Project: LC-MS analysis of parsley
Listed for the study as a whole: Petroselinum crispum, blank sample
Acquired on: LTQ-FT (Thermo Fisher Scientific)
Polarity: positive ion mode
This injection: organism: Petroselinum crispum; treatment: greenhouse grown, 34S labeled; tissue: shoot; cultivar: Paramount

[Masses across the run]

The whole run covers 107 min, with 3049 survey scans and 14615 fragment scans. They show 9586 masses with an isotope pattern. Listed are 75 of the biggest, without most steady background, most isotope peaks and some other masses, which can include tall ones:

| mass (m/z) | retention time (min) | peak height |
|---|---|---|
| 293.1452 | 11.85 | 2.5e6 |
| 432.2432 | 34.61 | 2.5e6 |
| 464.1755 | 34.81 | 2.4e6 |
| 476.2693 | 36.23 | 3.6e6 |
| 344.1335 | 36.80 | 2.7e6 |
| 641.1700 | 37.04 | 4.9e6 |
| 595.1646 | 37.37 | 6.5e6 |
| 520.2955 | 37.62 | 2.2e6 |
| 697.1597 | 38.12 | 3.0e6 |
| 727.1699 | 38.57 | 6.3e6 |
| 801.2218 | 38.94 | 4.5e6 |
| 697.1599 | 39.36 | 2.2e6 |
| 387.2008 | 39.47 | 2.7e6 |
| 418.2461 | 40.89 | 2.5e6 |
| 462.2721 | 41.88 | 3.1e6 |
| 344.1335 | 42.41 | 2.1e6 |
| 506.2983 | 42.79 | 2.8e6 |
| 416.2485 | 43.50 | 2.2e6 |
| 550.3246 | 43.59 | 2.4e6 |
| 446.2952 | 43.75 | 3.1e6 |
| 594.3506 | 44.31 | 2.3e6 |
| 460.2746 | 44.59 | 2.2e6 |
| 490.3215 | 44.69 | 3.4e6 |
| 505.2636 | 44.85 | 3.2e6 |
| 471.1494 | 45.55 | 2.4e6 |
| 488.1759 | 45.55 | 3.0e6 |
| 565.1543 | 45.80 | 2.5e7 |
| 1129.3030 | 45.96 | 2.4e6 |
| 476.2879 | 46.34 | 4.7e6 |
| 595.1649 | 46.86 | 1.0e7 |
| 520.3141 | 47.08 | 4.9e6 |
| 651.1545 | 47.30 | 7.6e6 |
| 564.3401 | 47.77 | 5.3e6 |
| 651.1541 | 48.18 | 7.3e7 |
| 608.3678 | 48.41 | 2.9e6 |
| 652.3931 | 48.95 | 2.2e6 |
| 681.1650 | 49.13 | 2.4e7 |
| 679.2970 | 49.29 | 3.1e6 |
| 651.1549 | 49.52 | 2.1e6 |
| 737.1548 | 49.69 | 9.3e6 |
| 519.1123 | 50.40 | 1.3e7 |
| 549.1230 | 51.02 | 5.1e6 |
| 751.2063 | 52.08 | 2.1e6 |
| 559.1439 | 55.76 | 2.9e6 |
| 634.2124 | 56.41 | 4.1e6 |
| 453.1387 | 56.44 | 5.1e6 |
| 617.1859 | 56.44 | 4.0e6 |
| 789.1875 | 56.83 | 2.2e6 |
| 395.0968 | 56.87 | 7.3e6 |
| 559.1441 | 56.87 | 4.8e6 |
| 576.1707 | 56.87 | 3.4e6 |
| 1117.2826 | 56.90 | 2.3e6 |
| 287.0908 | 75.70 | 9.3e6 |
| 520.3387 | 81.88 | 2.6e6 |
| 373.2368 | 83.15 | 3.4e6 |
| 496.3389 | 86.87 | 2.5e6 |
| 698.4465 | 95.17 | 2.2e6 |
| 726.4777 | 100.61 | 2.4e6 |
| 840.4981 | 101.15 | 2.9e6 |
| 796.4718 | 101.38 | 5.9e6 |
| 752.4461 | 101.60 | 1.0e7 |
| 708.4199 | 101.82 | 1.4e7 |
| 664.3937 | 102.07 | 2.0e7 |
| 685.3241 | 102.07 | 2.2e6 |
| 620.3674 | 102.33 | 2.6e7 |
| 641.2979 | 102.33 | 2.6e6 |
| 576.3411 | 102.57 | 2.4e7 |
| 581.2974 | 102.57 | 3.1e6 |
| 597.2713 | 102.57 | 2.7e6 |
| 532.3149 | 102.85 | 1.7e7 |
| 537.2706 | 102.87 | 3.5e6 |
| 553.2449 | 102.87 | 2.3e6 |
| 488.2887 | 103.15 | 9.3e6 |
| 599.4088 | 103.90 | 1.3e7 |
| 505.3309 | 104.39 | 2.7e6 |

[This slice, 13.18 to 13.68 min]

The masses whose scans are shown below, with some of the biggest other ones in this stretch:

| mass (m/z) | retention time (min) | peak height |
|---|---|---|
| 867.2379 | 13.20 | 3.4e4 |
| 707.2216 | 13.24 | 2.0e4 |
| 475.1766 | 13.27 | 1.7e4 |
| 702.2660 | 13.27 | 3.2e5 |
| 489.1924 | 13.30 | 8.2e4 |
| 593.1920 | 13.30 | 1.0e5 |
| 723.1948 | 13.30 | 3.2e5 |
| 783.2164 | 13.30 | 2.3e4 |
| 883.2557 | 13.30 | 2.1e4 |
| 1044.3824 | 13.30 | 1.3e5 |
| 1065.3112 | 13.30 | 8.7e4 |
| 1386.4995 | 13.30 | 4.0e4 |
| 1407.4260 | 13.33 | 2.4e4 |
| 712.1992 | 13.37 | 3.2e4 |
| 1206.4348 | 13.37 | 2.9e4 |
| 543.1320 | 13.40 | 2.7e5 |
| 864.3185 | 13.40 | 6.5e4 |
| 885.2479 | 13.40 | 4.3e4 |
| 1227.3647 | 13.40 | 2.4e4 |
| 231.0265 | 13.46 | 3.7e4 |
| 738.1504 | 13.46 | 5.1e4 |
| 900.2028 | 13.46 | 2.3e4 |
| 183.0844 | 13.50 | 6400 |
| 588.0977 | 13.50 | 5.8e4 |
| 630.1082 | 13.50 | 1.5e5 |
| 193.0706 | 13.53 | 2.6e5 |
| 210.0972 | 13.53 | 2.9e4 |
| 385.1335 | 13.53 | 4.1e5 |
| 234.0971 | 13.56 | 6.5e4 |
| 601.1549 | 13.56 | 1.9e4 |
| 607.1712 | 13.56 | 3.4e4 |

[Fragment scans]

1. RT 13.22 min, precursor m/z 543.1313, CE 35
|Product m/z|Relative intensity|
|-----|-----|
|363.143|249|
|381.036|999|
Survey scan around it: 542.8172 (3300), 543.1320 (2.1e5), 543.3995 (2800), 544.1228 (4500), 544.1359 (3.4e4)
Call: Ion formula C18H32KO16+; adduct and structure open. Another ion of the same compound would help confirm this. Some main peaks are unassigned, so the spectrum may be mixed.

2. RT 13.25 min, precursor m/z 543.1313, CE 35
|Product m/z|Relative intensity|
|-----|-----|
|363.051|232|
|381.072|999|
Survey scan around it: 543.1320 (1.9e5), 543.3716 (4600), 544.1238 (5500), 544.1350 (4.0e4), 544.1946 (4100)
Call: Tentative composition C18H32KO16+. Another ion of the same compound would help confirm this. Some main peaks are unassigned, so the spectrum may be mixed.

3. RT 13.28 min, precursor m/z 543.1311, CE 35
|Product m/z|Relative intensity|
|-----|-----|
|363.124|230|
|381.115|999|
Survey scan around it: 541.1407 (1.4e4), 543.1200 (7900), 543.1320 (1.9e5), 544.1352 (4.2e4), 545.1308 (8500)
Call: Ion C18H32KO16+, likely [M+K]+ of C18H32O16; structure open. Another ion of the same compound would help confirm this.
Peaks: 381.115 = C13H26KO10+

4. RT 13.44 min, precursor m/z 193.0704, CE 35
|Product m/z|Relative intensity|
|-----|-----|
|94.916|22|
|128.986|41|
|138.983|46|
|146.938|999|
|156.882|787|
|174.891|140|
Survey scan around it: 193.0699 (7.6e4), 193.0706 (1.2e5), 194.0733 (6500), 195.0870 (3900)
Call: Tentative composition C7H13O6+. This scan alone may not settle the call. Some main peaks are unassigned, so the spectrum may be mixed.

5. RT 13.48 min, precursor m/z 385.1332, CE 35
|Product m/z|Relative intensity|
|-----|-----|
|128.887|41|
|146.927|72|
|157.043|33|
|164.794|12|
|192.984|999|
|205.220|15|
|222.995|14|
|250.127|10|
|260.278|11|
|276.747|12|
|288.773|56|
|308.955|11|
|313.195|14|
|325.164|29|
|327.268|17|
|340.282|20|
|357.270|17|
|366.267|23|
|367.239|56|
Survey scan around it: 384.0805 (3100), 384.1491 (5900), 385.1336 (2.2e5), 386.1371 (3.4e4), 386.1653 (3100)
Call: Tentative composition C14H25O12+. Another ion of the same compound would help confirm this.

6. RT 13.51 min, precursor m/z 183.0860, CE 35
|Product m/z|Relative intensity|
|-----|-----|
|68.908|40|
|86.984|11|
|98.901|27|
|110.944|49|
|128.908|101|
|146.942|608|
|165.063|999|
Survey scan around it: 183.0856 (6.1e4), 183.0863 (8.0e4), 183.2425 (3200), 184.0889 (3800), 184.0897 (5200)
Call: Tentative composition C6H15O6+. Some main peaks are unassigned, so the spectrum may be mixed.

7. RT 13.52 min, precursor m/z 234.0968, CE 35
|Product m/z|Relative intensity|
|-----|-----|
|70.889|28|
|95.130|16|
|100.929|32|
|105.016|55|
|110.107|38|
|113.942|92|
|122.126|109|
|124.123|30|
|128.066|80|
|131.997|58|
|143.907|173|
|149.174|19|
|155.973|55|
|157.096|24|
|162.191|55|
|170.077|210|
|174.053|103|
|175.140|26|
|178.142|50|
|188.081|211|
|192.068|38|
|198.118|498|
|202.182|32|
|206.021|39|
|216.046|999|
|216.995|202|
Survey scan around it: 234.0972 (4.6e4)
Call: Tentative composition C9H16NO6+. Another ion of the same compound would help confirm this. Some main peaks are unassigned, so the spectrum may be mixed.

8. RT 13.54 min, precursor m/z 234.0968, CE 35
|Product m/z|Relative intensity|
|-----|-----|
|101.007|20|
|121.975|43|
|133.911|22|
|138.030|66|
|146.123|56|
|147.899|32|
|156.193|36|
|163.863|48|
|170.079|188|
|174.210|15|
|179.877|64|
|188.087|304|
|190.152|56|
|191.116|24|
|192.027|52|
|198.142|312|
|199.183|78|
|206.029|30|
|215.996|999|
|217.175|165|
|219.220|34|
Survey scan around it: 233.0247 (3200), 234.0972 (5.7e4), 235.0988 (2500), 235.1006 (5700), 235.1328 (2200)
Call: Tentative composition C9H16NO6+. Another ion of the same compound would help confirm this. Some main peaks are unassigned, so the spectrum may be mixed.

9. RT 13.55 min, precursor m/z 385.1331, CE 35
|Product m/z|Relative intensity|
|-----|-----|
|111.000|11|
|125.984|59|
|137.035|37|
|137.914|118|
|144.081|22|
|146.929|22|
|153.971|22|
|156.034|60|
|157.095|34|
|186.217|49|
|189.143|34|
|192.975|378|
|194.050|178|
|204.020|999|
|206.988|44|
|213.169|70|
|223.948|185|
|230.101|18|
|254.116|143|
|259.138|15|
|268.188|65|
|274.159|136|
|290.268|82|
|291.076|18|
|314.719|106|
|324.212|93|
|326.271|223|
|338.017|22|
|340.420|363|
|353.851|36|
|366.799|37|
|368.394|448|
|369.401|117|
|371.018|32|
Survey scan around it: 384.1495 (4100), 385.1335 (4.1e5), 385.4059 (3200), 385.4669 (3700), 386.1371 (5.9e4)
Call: Tentative composition C14H25O12+. Another ion of the same compound would help confirm this. Some main peaks are unassigned, so the spectrum may be mixed.

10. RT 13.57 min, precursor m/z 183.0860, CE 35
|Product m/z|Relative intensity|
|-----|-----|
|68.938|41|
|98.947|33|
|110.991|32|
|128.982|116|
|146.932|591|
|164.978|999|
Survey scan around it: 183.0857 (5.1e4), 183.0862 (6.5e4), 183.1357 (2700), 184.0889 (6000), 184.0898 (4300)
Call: Ion formula C6H15O6+; adduct and structure open. This scan alone may not settle the call. Some main peaks are unassigned, so the spectrum may be mixed.

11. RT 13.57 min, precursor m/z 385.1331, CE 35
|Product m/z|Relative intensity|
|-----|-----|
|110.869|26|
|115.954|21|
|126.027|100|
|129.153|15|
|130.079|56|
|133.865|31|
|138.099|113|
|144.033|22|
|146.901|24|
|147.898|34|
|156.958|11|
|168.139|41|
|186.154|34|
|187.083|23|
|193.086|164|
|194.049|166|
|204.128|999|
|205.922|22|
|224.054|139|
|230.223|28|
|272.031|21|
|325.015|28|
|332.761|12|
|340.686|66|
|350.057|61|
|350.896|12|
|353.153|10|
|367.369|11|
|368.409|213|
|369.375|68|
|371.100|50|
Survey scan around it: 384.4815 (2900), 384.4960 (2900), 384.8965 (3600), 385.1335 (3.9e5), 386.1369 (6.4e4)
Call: Tentative composition C14H25O12+. Another ion of the same compound would help confirm this. Some main peaks are unassigned, so the spectrum may be mixed.

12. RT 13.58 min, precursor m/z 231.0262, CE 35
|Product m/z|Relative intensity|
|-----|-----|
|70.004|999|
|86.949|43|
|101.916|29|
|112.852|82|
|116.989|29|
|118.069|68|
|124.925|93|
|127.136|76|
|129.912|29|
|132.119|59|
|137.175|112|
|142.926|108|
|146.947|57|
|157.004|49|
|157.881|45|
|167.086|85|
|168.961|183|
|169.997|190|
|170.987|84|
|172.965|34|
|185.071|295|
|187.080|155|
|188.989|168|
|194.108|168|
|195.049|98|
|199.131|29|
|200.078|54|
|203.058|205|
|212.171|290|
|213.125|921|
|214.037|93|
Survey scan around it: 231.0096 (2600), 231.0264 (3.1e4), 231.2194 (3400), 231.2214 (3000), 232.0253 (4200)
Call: Elutes with scan 4, and the two masses fit one molecule, C7H12O6, as [M+H]+ there and [M+K]+ here. The ion is then C7H12KO6+.

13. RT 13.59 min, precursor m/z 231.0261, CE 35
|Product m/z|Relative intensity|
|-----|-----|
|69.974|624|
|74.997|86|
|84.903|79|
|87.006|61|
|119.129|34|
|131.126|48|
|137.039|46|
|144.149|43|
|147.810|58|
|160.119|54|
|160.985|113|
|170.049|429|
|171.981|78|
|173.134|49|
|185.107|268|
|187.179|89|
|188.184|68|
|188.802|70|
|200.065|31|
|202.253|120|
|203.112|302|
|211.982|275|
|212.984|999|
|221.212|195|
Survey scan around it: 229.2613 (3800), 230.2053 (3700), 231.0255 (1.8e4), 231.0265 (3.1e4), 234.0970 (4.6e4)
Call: Elutes with scan 4, and the two masses fit one molecule, C7H12O6, as [M+H]+ there and [M+K]+ here. That would make the ion C7H12KO6+.

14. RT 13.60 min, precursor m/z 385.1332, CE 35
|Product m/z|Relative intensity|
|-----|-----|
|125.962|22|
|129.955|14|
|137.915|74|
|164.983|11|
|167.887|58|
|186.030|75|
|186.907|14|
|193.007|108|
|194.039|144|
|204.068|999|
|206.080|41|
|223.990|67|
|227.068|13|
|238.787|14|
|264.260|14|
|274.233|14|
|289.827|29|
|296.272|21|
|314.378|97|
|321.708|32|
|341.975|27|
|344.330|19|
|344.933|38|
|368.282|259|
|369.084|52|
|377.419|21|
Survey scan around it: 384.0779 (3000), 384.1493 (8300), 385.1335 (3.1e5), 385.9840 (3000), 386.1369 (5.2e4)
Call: Tentative composition C14H25O12+. This scan alone may not settle the call. Some main peaks are unassigned, so the spectrum may be mixed.

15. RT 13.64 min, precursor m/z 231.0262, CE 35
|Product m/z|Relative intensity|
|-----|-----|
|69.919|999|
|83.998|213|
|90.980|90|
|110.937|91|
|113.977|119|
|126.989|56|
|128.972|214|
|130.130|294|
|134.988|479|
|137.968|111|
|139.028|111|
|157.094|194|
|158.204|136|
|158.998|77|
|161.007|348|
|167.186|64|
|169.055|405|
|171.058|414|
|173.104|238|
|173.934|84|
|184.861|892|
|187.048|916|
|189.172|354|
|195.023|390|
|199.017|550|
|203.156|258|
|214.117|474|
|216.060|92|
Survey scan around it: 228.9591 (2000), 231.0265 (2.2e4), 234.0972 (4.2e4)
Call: This mass peaks at the same time as that of scan 4, and together they fit one molecule, C7H12O6, as [M+H]+ there and [M+K]+ here. The ion is then C7H12KO6+.

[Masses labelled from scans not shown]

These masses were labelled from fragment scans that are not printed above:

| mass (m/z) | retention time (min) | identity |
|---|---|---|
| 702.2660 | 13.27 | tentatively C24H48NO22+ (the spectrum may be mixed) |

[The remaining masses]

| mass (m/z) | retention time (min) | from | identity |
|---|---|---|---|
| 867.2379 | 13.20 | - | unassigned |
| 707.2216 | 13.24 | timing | probably [M+Na]+ of the molecule that gives 702.2660 (tentatively C24H44O22) |
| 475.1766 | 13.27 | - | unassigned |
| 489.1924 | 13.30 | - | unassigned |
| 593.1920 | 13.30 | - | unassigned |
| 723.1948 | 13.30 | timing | probably [M+K]+ of the molecule that gives 702.2660 (tentatively C24H44O22) |
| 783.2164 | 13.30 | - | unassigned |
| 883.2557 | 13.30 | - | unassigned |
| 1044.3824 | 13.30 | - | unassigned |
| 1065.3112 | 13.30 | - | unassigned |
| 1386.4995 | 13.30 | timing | probably [2M+NH4]+ of the molecule that gives 702.2660 (tentatively C24H44O22) |
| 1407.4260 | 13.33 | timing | probably [2M+K]+ of the molecule that gives 702.2660 (tentatively C24H44O22) |
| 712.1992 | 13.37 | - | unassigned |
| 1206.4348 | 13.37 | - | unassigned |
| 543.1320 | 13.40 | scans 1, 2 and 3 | probably C18H32O16 [M+K]+ |
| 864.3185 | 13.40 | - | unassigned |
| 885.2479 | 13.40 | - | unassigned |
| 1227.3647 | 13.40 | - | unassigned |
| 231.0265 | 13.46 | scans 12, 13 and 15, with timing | probably [M+K]+ of the molecule that gives 193.0706 (tentatively C7H12O6) |
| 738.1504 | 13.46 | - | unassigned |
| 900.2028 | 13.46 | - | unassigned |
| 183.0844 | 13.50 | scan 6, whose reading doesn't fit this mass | unassigned |
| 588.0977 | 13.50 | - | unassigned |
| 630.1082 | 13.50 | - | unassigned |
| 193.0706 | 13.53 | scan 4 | tentatively C7H13O6+ (the spectrum may be mixed), which with 210.0972 and 231.0265 fits [M+H]+ of C7H12O6 |
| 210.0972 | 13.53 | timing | probably [M+NH4]+ of the molecule that gives 193.0706 (tentatively C7H12O6) |
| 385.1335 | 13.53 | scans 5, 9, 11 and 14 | tentatively C14H25O12+ |
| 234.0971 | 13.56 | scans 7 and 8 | tentatively C9H16NO6+ (the spectrum may be mixed) |
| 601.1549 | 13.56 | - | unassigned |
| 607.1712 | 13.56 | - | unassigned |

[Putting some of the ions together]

- At 13.27 min, 5 masses probably come from one molecule, C24H44O22: 702.2660 [M+NH4]+, 707.2216 [M+Na]+, 723.1948 [M+K]+, 1386.4995 [2M+NH4]+ and 1407.4260 [2M+K]+.
- At 13.53 min, 3 masses probably come from one molecule, C7H12O6: 193.0706 [M+H]+, 210.0972 [M+NH4]+ and 231.0265 [M+K]+.